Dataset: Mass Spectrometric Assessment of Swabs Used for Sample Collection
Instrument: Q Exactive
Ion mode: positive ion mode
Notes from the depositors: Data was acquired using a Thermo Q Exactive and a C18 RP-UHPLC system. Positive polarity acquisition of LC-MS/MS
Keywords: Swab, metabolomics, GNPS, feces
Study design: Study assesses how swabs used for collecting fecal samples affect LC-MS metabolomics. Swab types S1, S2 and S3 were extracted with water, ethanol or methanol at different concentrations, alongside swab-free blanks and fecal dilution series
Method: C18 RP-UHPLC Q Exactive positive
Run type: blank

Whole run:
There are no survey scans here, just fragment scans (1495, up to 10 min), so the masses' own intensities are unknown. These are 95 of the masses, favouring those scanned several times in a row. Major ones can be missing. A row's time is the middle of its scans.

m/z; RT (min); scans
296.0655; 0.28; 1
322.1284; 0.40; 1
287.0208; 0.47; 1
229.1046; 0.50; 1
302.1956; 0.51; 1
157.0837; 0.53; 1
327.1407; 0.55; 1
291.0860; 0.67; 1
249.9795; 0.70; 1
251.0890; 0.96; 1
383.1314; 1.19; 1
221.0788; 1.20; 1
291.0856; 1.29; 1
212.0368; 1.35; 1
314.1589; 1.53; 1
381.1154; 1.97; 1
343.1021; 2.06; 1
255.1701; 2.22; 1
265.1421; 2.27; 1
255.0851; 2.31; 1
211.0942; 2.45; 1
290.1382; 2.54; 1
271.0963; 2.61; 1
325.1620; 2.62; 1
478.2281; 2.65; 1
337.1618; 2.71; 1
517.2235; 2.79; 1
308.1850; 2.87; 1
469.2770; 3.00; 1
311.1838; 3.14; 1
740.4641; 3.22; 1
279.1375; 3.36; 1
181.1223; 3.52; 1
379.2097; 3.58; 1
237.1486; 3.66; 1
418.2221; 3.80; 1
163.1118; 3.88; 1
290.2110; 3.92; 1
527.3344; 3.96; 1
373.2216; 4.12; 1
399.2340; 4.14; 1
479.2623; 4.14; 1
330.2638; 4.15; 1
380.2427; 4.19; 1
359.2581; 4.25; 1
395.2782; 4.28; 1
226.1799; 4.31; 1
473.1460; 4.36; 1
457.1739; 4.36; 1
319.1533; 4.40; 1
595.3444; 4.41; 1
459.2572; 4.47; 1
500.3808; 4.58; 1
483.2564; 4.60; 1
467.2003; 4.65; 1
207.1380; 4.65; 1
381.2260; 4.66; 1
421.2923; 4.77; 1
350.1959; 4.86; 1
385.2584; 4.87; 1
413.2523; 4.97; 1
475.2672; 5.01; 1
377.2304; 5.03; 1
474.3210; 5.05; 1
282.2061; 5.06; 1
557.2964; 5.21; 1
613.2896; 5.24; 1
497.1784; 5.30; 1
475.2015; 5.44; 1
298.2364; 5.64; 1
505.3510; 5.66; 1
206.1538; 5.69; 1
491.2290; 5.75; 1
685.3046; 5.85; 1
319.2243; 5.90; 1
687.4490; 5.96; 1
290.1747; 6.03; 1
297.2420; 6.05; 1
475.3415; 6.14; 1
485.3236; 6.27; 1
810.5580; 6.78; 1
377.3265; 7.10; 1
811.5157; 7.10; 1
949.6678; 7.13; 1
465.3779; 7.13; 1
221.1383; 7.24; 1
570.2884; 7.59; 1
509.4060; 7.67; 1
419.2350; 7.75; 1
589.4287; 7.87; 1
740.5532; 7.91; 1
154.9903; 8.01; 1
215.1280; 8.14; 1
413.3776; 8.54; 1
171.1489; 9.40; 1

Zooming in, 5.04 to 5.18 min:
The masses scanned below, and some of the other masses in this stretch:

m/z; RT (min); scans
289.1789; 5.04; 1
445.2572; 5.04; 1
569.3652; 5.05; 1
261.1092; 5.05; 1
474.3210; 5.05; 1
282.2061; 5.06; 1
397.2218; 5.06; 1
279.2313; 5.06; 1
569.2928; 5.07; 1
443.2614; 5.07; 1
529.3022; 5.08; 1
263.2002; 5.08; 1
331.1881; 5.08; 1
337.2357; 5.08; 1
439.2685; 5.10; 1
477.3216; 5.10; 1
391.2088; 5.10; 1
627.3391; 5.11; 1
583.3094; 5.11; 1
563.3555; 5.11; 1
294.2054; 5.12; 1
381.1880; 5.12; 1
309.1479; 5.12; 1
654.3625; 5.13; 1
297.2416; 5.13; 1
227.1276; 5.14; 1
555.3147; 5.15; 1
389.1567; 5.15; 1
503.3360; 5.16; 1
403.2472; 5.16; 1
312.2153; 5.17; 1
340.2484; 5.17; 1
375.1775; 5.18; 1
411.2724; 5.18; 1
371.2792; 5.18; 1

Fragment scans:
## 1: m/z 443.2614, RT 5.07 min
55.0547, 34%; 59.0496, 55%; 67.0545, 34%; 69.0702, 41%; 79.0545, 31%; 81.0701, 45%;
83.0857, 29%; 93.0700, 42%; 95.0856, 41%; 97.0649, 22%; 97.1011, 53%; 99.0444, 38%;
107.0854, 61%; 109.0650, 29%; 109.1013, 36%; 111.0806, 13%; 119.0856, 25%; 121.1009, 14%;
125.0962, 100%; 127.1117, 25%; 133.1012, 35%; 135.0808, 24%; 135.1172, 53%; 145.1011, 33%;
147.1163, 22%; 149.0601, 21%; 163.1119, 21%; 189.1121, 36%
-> Level 3: related to the [M+H]+ ion of Sterebin A, CC(=O)C=CC1C(C)(O)C(O)C(O)C2C(C)(C)CCCC21C, with +C5H8O4 (+132.0423 Da). Ion C23H39O8+, neutral C23H38O8. Treat the relationship as a lead only.
Peaks:
- 55.0547 C4H7+
- 59.0496 C3H7O+
- 67.0545 C5H7+
- 69.0702 C5H9+
- 79.0545 C6H7+
- 81.0701 C6H9+
- 83.0857 C6H11+
- 93.0700 C7H9+
- 95.0856 C7H11+
- 97.0649 C6H9O+
- 97.1011 C7H13+
- 99.0444 C5H7O2+
- 107.0854 C8H11+
- 109.0650 C7H9O+
- 109.1013 C8H13+
- 111.0806 C7H11O+
- 119.0856 C9H11+
- 121.1009 C9H13+
- 133.1012 C10H13+
- 135.0808 C9H11O+
- 135.1172 C10H15+
- 145.1011 C11H13+
- 147.1163 C11H15+
- 189.1121 C9H17O4+

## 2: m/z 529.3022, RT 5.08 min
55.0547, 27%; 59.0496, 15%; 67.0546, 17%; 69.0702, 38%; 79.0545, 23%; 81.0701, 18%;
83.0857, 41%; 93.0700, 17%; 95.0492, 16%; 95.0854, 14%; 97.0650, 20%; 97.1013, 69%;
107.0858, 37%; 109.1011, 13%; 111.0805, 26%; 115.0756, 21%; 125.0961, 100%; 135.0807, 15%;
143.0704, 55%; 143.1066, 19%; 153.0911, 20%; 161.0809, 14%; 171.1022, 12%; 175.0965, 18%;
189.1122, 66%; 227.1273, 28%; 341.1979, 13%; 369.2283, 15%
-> Ion formula probably C27H45O10+. This ion alone may not settle the call.
Peaks:
- 55.0547 C4H7+
- 59.0496 C3H7O+
- 67.0546 C5H7+
- 69.0702 C5H9+
- 79.0545 C6H7+
- 81.0701 C6H9+
- 83.0857 C6H11+
- 93.0700 C7H9+
- 95.0492 C6H7O+
- 95.0854 C7H11+
- 97.0650 C6H9O+
- 97.1013 C7H13+
- 107.0858 C8H11+
- 109.1011 C8H13+
- 111.0805 C7H11O+
- 115.0756 C6H11O2+
- 135.0807 C9H11O+
- 143.0704 C7H11O3+
- 143.1066 C8H15O2+
- 153.0911 C9H13O2+
- 161.0809 C7H13O4+
- 171.1022 C9H15O3+
- 175.0965 C8H15O4+
- 189.1122 C9H17O4+
- 227.1273 C12H19O4+
- 369.2283 C20H33O6+

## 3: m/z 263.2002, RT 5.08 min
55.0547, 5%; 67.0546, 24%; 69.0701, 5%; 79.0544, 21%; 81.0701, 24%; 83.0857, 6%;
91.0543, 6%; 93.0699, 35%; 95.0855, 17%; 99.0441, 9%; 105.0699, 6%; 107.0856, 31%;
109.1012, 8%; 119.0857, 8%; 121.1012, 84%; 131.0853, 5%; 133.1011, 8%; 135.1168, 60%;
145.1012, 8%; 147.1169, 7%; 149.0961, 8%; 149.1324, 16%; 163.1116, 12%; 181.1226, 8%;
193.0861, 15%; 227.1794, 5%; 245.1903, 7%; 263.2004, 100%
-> The ion is C17H27O2+.
Peaks:
- 55.0547 C4H7+
- 67.0546 C5H7+
- 69.0701 C5H9+
- 79.0544 C6H7+
- 81.0701 C6H9+
- 83.0857 C6H11+
- 91.0543 C7H7+
- 93.0699 C7H9+
- 95.0855 C7H11+
- 99.0441 C5H7O2+
- 105.0699 C8H9+
- 107.0856 C8H11+
- 109.1012 C8H13+
- 119.0857 C9H11+
- 121.1012 C9H13+
- 131.0853 C10H11+
- 133.1011 C10H13+
- 135.1168 C10H15+
- 145.1012 C11H13+
- 147.1169 C11H15+
- 149.0961 C10H13O+
- 149.1324 C11H17+
- 163.1116 C11H15O+
- 181.1226 C11H17O2+ (C6H10 lost)
- 227.1794 C17H23+ (2 H2O lost)
- 245.1903 C17H25O+ (H2O lost)
- 263.2004 C17H27O2+ precursor

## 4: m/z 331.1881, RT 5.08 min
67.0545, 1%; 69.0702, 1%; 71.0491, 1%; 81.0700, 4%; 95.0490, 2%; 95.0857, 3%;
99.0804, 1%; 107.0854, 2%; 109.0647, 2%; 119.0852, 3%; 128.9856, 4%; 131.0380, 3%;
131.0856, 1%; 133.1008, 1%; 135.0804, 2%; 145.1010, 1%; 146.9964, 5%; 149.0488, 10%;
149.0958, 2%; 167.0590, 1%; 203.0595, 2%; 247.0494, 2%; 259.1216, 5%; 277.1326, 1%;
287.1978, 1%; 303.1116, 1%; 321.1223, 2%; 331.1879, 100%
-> Ion formula probably C18H28NaO4+.

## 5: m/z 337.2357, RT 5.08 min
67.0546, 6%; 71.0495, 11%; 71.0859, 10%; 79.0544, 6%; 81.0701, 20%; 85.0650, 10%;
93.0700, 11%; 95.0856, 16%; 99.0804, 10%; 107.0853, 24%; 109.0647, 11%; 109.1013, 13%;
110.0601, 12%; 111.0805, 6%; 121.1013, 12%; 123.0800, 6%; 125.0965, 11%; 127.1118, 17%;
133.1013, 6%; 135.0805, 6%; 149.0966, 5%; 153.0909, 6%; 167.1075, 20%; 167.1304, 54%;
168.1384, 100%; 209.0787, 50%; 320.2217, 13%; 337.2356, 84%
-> Ion formula probably C18H34NaO4+.
Peaks:
- 67.0546 C5H7+
- 71.0495 C4H7O+
- 71.0859 C5H11+
- 79.0544 C6H7+
- 81.0701 C6H9+
- 85.0650 C5H9O+
- 93.0700 C7H9+
- 95.0856 C7H11+
- 99.0804 C6H11O+
- 107.0853 C8H11+
- 109.0647 C7H9O+
- 109.1013 C8H13+
- 111.0805 C7H11O+
- 121.1013 C9H13+
- 127.1118 C8H15O+
- 133.1013 C10H13+
- 135.0805 C9H11O+
- 149.0966 C10H13O+
- 153.0909 C9H13O2+
- 167.1075 C10H15O2+
- 209.0787 C9H14NaO4+
- 337.2356 C18H34NaO4+ precursor

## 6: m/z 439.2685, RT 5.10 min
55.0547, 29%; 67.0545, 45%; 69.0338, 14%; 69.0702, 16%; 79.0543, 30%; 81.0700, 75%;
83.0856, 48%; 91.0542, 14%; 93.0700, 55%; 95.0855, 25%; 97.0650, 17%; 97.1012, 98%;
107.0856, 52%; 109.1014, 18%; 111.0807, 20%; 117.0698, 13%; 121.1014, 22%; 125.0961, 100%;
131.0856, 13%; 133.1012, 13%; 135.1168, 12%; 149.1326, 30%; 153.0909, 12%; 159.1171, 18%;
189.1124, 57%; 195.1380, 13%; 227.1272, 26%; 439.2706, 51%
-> Ion formula probably C24H39O7+.
Peaks:
- 55.0547 C4H7+
- 67.0545 C5H7+
- 69.0338 C4H5O+
- 69.0702 C5H9+
- 79.0543 C6H7+
- 81.0700 C6H9+
- 83.0856 C6H11+
- 91.0542 C7H7+
- 93.0700 C7H9+
- 95.0855 C7H11+
- 97.0650 C6H9O+
- 97.1012 C7H13+
- 107.0856 C8H11+
- 109.1014 C8H13+
- 111.0807 C7H11O+
- 117.0698 C9H9+
- 121.1014 C9H13+
- 131.0856 C10H11+
- 133.1012 C10H13+
- 135.1168 C10H15+
- 149.1326 C11H17+
- 153.0909 C9H13O2+
- 159.1171 C12H15+
- 189.1124 C9H17O4+
- 195.1380 C12H19O2+
- 227.1272 C12H19O4+
- 439.2706 C24H39O7+ precursor

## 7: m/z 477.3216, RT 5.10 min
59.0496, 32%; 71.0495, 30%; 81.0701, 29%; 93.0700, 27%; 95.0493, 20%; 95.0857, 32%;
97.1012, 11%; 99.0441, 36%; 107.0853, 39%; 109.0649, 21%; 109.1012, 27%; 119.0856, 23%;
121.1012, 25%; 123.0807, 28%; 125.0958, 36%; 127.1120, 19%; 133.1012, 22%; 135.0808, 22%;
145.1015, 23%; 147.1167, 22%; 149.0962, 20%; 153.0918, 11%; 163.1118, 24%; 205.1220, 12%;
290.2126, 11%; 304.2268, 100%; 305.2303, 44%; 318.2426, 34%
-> The ion is C28H45O6+.
Peaks:
- 59.0496 C3H7O+
- 71.0495 C4H7O+
- 81.0701 C6H9+
- 93.0700 C7H9+
- 95.0493 C6H7O+
- 95.0857 C7H11+
- 97.1012 C7H13+
- 99.0441 C5H7O2+
- 107.0853 C8H11+
- 109.0649 C7H9O+
- 109.1012 C8H13+
- 119.0856 C9H11+
- 121.1012 C9H13+
- 127.1120 C8H15O+
- 133.1012 C10H13+
- 135.0808 C9H11O+
- 145.1015 C11H13+
- 147.1167 C11H15+
- 149.0962 C10H13O+
- 153.0918 C9H13O2+
- 163.1118 C11H15O+
- 205.1220 C13H17O2+

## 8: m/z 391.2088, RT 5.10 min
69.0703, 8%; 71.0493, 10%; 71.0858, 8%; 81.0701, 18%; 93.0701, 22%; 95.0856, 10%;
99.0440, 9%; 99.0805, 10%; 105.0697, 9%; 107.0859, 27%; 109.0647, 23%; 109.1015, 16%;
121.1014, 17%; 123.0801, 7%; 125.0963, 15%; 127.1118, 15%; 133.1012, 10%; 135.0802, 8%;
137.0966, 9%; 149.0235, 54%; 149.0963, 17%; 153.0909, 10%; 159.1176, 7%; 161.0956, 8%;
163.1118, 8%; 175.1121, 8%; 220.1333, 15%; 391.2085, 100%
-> C20H32NaO6+; most likely C20H32O6 as [M+Na]+. No structure assigned.
Peaks:
- 69.0703 C5H9+
- 71.0493 C4H7O+
- 71.0858 C5H11+
- 81.0701 C6H9+
- 93.0701 C7H9+
- 95.0856 C7H11+
- 99.0440 C5H7O2+
- 99.0805 C6H11O+
- 105.0697 C8H9+
- 107.0859 C8H11+
- 109.0647 C7H9O+
- 109.1015 C8H13+
- 121.1014 C9H13+
- 127.1118 C8H15O+
- 133.1012 C10H13+
- 135.0802 C9H11O+
- 137.0966 C9H13O+
- 149.0235 C8H5O3+
- 149.0963 C10H13O+
- 153.0909 C9H13O2+
- 159.1176 C12H15+
- 161.0956 C11H13O+
- 163.1118 C11H15O+
- 175.1121 C12H15O+
- 391.2085 C20H32NaO6+ precursor

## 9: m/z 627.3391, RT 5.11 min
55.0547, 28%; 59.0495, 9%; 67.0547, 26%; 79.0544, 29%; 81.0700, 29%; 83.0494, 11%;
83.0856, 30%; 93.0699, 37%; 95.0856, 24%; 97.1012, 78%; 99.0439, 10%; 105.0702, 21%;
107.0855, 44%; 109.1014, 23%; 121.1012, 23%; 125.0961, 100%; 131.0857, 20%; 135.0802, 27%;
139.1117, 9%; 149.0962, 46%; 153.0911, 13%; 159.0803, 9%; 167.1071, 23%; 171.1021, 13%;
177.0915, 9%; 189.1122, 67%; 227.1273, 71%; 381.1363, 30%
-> Ion formula probably C32H51O12+.
Peaks:
- 55.0547 C4H7+
- 59.0495 C3H7O+
- 67.0547 C5H7+
- 79.0544 C6H7+
- 81.0700 C6H9+
- 83.0494 C5H7O+
- 83.0856 C6H11+
- 93.0699 C7H9+
- 95.0856 C7H11+
- 97.1012 C7H13+
- 99.0439 C5H7O2+
- 105.0702 C8H9+
- 107.0855 C8H11+
- 109.1014 C8H13+
- 121.1012 C9H13+
- 131.0857 C10H11+
- 135.0802 C9H11O+
- 139.1117 C9H15O+
- 149.0962 C10H13O+
- 153.0911 C9H13O2+
- 159.0803 C11H11O+
- 167.1071 C10H15O2+
- 171.1021 C9H15O3+
- 177.0915 C11H13O2+
- 189.1122 C9H17O4+
- 227.1273 C12H19O4+

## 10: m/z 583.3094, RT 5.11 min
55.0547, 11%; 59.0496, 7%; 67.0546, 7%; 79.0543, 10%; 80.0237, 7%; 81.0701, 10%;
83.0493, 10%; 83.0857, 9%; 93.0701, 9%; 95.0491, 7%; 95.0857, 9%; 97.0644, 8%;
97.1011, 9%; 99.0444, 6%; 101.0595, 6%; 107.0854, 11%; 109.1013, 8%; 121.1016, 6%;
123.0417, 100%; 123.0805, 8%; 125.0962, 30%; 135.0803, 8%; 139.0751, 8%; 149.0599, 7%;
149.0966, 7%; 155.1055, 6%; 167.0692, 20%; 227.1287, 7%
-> Low-mass fragments fit 149.0966 C10H13O+, 135.0803 C9H11O+, 121.1016 C9H13+, 109.1013 C8H13+, 107.0854 C8H11+, 101.0595 C5H9O2+, 99.0444 C5H7O2+, 97.1011 C7H13+, 95.0857 C7H11+, 95.0491 C6H7O+, 93.0701 C7H9+, 83.0857 C6H11+, 83.0493 C5H7O+, 81.0701 C6H9+, 80.0237 C3H2N3+, 79.0543 C6H7+, 67.0546 C5H7+, 59.0496 C3H7O+, 55.0547 C4H7+.

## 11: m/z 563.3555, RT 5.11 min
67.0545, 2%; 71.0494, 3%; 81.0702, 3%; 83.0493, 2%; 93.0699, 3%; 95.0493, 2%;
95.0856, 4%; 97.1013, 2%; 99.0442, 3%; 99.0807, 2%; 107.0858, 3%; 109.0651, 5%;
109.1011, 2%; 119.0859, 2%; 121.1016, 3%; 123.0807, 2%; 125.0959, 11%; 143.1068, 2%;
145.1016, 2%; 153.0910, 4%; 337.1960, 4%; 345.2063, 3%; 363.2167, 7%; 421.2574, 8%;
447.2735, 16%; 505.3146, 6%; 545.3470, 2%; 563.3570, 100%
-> C30H52NaO8+; most likely C30H52O8 as [M+Na]+. No structure assigned. A better scan would help confirm this.
Structure candidates for C30H52O8 [M+Na]+, most likely first:
- 17% CC(C)(O)C=CCC(C)(O)C1CCC(C)(C2CCC(C3(C)CCC(C(C)(O)CC=CC(C)(C)OO)O3)O2)O1
- 83% other
Peaks:
- 67.0545 C5H7+
- 71.0494 C4H7O+
- 81.0702 C6H9+
- 83.0493 C5H7O+
- 93.0699 C7H9+
- 95.0493 C6H7O+
- 95.0856 C7H11+
- 97.1013 C7H13+
- 99.0442 C5H7O2+
- 99.0807 C6H11O+
- 107.0858 C8H11+
- 109.0651 C7H9O+
- 109.1011 C8H13+
- 119.0859 C9H11+
- 121.1016 C9H13+
- 143.1068 C8H15O2+
- 145.1016 C11H13+
- 153.0910 C9H13O2+
- 363.2167 C21H31O5+
- 447.2735 C24H40NaO6+
- 545.3470 C30H50NaO7+ (H2O lost)
- 563.3570 C30H52NaO8+ precursor

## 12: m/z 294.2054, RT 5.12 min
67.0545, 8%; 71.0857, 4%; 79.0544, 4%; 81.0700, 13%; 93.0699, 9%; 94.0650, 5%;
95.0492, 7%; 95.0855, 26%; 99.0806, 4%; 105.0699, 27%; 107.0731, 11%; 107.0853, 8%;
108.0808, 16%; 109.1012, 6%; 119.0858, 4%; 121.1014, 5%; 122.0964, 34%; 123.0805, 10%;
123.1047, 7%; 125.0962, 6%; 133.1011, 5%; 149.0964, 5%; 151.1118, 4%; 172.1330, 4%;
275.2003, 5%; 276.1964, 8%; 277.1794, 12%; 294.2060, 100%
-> Ion formula probably C17H28NO3+.
Peaks:
- 67.0545 C5H7+
- 71.0857 C5H11+
- 79.0544 C6H7+
- 81.0700 C6H9+
- 93.0699 C7H9+
- 94.0650 C6H8N+
- 95.0492 C6H7O+
- 95.0855 C7H11+
- 99.0806 C6H11O+
- 105.0699 C8H9+
- 107.0731 C7H9N+•
- 107.0853 C8H11+
- 108.0808 C7H10N+
- 109.1012 C8H13+
- 119.0858 C9H11+
- 121.1014 C9H13+
- 122.0964 C8H12N+
- 133.1011 C10H13+
- 149.0964 C10H13O+
- 151.1118 C10H15O+
- 172.1330 C9H18NO2+
- 276.1964 C17H26NO2+ (H2O lost)
- 277.1794 C17H25O3+ (NH3 lost)
- 294.2060 C17H28NO3+ precursor

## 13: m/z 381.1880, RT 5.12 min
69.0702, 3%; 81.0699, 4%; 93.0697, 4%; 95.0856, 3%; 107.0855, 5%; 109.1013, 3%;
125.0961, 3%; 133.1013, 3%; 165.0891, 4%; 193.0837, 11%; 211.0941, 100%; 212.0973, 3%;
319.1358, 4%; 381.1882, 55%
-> Ion formula probably C18H30NaO7+. This spectrum alone may not be enough to confirm it.
Peaks:
- 107.0855 C8H11+
- 193.0837 C9H14NaO3+
- 211.0941 C9H16NaO4+
- 381.1882 C18H30NaO7+ precursor

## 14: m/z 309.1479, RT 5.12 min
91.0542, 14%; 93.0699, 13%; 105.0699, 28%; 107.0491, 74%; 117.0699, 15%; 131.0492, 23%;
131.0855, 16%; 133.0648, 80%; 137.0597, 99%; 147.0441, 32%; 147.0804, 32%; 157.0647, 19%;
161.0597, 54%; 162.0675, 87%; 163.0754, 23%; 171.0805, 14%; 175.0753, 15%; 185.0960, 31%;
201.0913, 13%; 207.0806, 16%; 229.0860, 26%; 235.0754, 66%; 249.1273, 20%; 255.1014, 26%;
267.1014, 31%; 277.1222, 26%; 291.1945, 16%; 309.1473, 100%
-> The ion is C20H21O3+.
Peaks:
- 91.0542 C7H7+
- 93.0699 C7H9+
- 105.0699 C8H9+
- 107.0491 C7H7O+
- 117.0699 C9H9+
- 131.0492 C9H7O+
- 131.0855 C10H11+
- 133.0648 C9H9O+
- 137.0597 C8H9O2+
- 147.0441 C9H7O2+
- 147.0804 C10H11O+
- 157.0647 C11H9O+
- 161.0597 C10H9O2+
- 162.0675 C10H10O2+•
- 163.0754 C10H11O2+
- 171.0805 C12H11O+
- 175.0753 C11H11O2+
- 185.0960 C13H13O+
- 201.0913 C13H13O2+
- 207.0806 C15H11O+
- 229.0860 C14H13O3+ (C6H8 lost)
- 235.0754 C16H11O2+ (C4H10O lost)
- 249.1273 C18H17O+ (C2H4O2 lost)
- 255.1014 C16H15O3+ (C4H6 lost)
- 267.1014 C17H15O3+ (C3H6 lost)
- 277.1222 C19H17O2+ (CH4O lost)
- 309.1473 C20H21O3+ precursor

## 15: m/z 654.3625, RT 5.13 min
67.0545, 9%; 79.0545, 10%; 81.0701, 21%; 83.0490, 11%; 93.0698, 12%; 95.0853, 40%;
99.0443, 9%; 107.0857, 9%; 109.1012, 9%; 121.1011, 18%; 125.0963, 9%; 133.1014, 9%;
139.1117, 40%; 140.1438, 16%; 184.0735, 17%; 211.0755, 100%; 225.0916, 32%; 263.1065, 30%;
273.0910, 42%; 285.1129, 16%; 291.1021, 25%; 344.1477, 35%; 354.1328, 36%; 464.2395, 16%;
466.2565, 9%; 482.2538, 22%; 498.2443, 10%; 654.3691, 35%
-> Low-mass fragments fit 140.1438 C9H18N+, 139.1117 C9H15O+, 133.1014 C10H13+, 121.1011 C9H13+, 109.1012 C8H13+, 107.0857 C8H11+, 99.0443 C5H7O2+, 95.0853 C7H11+, 93.0698 C7H9+, 83.0490 C5H7O+, 81.0701 C6H9+, 79.0545 C6H7+, 67.0545 C5H7+. Tentative formulas, best first: C37H52NO9+ 0.48.

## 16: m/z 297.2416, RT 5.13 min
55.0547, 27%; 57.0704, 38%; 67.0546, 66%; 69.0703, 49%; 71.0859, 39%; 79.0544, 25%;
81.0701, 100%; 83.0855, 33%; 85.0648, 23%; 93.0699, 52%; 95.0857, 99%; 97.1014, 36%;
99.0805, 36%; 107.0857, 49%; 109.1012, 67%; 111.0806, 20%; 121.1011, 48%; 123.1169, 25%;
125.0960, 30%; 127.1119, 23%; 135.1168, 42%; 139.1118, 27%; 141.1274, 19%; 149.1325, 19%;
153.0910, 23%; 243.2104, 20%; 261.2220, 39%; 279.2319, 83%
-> The ion is C18H33O3+.
Peaks:
- 55.0547 C4H7+
- 57.0704 C4H9+
- 67.0546 C5H7+
- 69.0703 C5H9+
- 71.0859 C5H11+
- 79.0544 C6H7+
- 81.0701 C6H9+
- 83.0855 C6H11+
- 85.0648 C5H9O+
- 93.0699 C7H9+
- 95.0857 C7H11+
- 97.1014 C7H13+
- 99.0805 C6H11O+
- 107.0857 C8H11+
- 109.1012 C8H13+
- 111.0806 C7H11O+
- 121.1011 C9H13+
- 123.1169 C9H15+
- 127.1119 C8H15O+
- 135.1168 C10H15+
- 139.1118 C9H15O+
- 141.1274 C9H17O+
- 149.1325 C11H17+
- 153.0910 C9H13O2+
- 243.2104 C18H27+ (3 H2O lost)
- 261.2220 C18H29O+ (2 H2O lost)
- 279.2319 C18H31O2+ (H2O lost)

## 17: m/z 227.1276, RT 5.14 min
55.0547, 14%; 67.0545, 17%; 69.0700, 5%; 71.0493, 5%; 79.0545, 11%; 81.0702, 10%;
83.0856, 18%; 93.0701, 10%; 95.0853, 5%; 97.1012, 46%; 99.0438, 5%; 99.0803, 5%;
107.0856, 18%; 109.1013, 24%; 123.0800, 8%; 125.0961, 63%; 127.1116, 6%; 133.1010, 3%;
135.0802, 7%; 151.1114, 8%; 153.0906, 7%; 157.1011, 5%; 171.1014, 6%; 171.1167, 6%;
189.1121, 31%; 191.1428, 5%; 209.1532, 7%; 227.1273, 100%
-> The ion is C12H19O4+.
Peaks:
- 55.0547 C4H7+
- 67.0545 C5H7+
- 69.0700 C5H9+
- 71.0493 C4H7O+
- 79.0545 C6H7+
- 81.0702 C6H9+
- 83.0856 C6H11+
- 93.0701 C7H9+
- 95.0853 C7H11+
- 97.1012 C7H13+
- 99.0438 C5H7O2+
- 99.0803 C6H11O+
- 107.0856 C8H11+
- 109.1013 C8H13+
- 127.1116 C8H15O+
- 133.1010 C10H13+ (C2H6O4 lost)
- 135.0802 C9H11O+ (C3H8O3 lost)
- 151.1114 C10H15O+ (C2H4O3 lost)
- 153.0906 C9H13O2+ (C3H6O2 lost)
- 171.1014 C9H15O3+ (C3H4O lost)
- 189.1121 C9H17O4+ (C3H2 lost)
- 227.1273 C12H19O4+ precursor

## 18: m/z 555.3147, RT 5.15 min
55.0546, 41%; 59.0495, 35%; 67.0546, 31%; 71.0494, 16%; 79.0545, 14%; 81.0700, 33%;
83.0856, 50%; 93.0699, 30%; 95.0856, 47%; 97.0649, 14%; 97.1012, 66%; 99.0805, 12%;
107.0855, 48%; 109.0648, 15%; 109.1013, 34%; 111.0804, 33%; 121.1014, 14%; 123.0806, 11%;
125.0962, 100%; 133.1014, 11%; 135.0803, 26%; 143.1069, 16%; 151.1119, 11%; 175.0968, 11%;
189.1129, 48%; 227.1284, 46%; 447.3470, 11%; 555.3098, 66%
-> Low-mass fragments fit 151.1119 C10H15O+, 143.1069 C8H15O2+, 135.0803 C9H11O+, 133.1014 C10H13+, 121.1014 C9H13+, 111.0804 C7H11O+, 109.1013 C8H13+, 109.0648 C7H9O+, 107.0855 C8H11+, 99.0805 C6H11O+, 97.1012 C7H13+, 97.0649 C6H9O+, 95.0856 C7H11+, 93.0699 C7H9+, 83.0856 C6H11+, 81.0700 C6H9+, 79.0545 C6H7+, 71.0494 C4H7O+, 67.0546 C5H7+, 59.0495 C3H7O+, 55.0546 C4H7+. Tentative formulas, best first: C29H47O10+ 0.44.

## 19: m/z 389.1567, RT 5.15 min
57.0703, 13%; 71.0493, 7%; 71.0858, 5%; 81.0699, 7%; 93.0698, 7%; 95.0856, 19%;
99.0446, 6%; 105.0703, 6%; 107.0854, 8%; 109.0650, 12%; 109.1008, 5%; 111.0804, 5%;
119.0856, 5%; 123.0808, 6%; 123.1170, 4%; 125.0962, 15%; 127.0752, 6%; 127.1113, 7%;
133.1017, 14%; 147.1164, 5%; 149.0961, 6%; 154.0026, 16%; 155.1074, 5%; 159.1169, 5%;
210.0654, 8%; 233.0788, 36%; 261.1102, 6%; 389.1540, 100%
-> Low-mass fragments fit 159.1169 C12H15+, 155.1074 C9H15O2+, 149.0961 C10H13O+, 147.1164 C11H15+, 133.1017 C10H13+, 127.0752 C7H11O2+, 123.1170 C9H15+, 119.0856 C9H11+, 111.0804 C7H11O+, 109.1008 C8H13+, 109.0650 C7H9O+, 107.0854 C8H11+, 105.0703 C8H9+, 99.0446 C5H7O2+, 95.0856 C7H11+, 93.0698 C7H9+, 81.0699 C6H9+, 71.0858 C5H11+, 71.0493 C4H7O+, 57.0703 C4H9+. Tentative formulas, best first: C19H26NaO7+ 0.30.

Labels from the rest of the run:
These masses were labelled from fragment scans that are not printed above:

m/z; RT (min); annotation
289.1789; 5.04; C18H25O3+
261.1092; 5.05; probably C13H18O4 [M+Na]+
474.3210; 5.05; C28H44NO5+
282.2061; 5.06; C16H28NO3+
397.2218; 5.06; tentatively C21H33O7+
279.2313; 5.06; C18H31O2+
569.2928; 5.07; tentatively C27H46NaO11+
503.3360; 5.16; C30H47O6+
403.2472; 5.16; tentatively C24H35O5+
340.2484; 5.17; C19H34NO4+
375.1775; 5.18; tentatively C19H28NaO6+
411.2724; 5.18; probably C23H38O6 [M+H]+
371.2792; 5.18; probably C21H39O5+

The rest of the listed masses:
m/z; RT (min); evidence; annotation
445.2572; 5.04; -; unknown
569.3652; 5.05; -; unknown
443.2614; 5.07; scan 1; probably C23H38O8 [M+H]+
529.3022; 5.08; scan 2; tentatively C27H45O10+
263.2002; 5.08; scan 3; C17H27O2+
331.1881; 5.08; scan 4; tentatively C18H28NaO4+
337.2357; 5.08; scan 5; tentatively C18H34NaO4+
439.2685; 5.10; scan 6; tentatively C24H39O7+
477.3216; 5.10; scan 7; C28H45O6+
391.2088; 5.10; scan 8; probably C20H32O6 [M+Na]+
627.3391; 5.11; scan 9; tentatively C32H51O12+
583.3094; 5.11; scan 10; unknown
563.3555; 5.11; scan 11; probably C30H52O8 [M+Na]+
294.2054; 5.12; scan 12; tentatively C17H28NO3+
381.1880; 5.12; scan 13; tentatively C18H30NaO7+
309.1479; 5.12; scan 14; C20H21O3+
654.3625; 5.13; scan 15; unknown
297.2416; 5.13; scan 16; C18H33O3+
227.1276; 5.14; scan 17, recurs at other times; C12H19O4+ (perhaps background, or a peak's tail)
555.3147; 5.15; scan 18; unknown
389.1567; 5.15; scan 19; unknown
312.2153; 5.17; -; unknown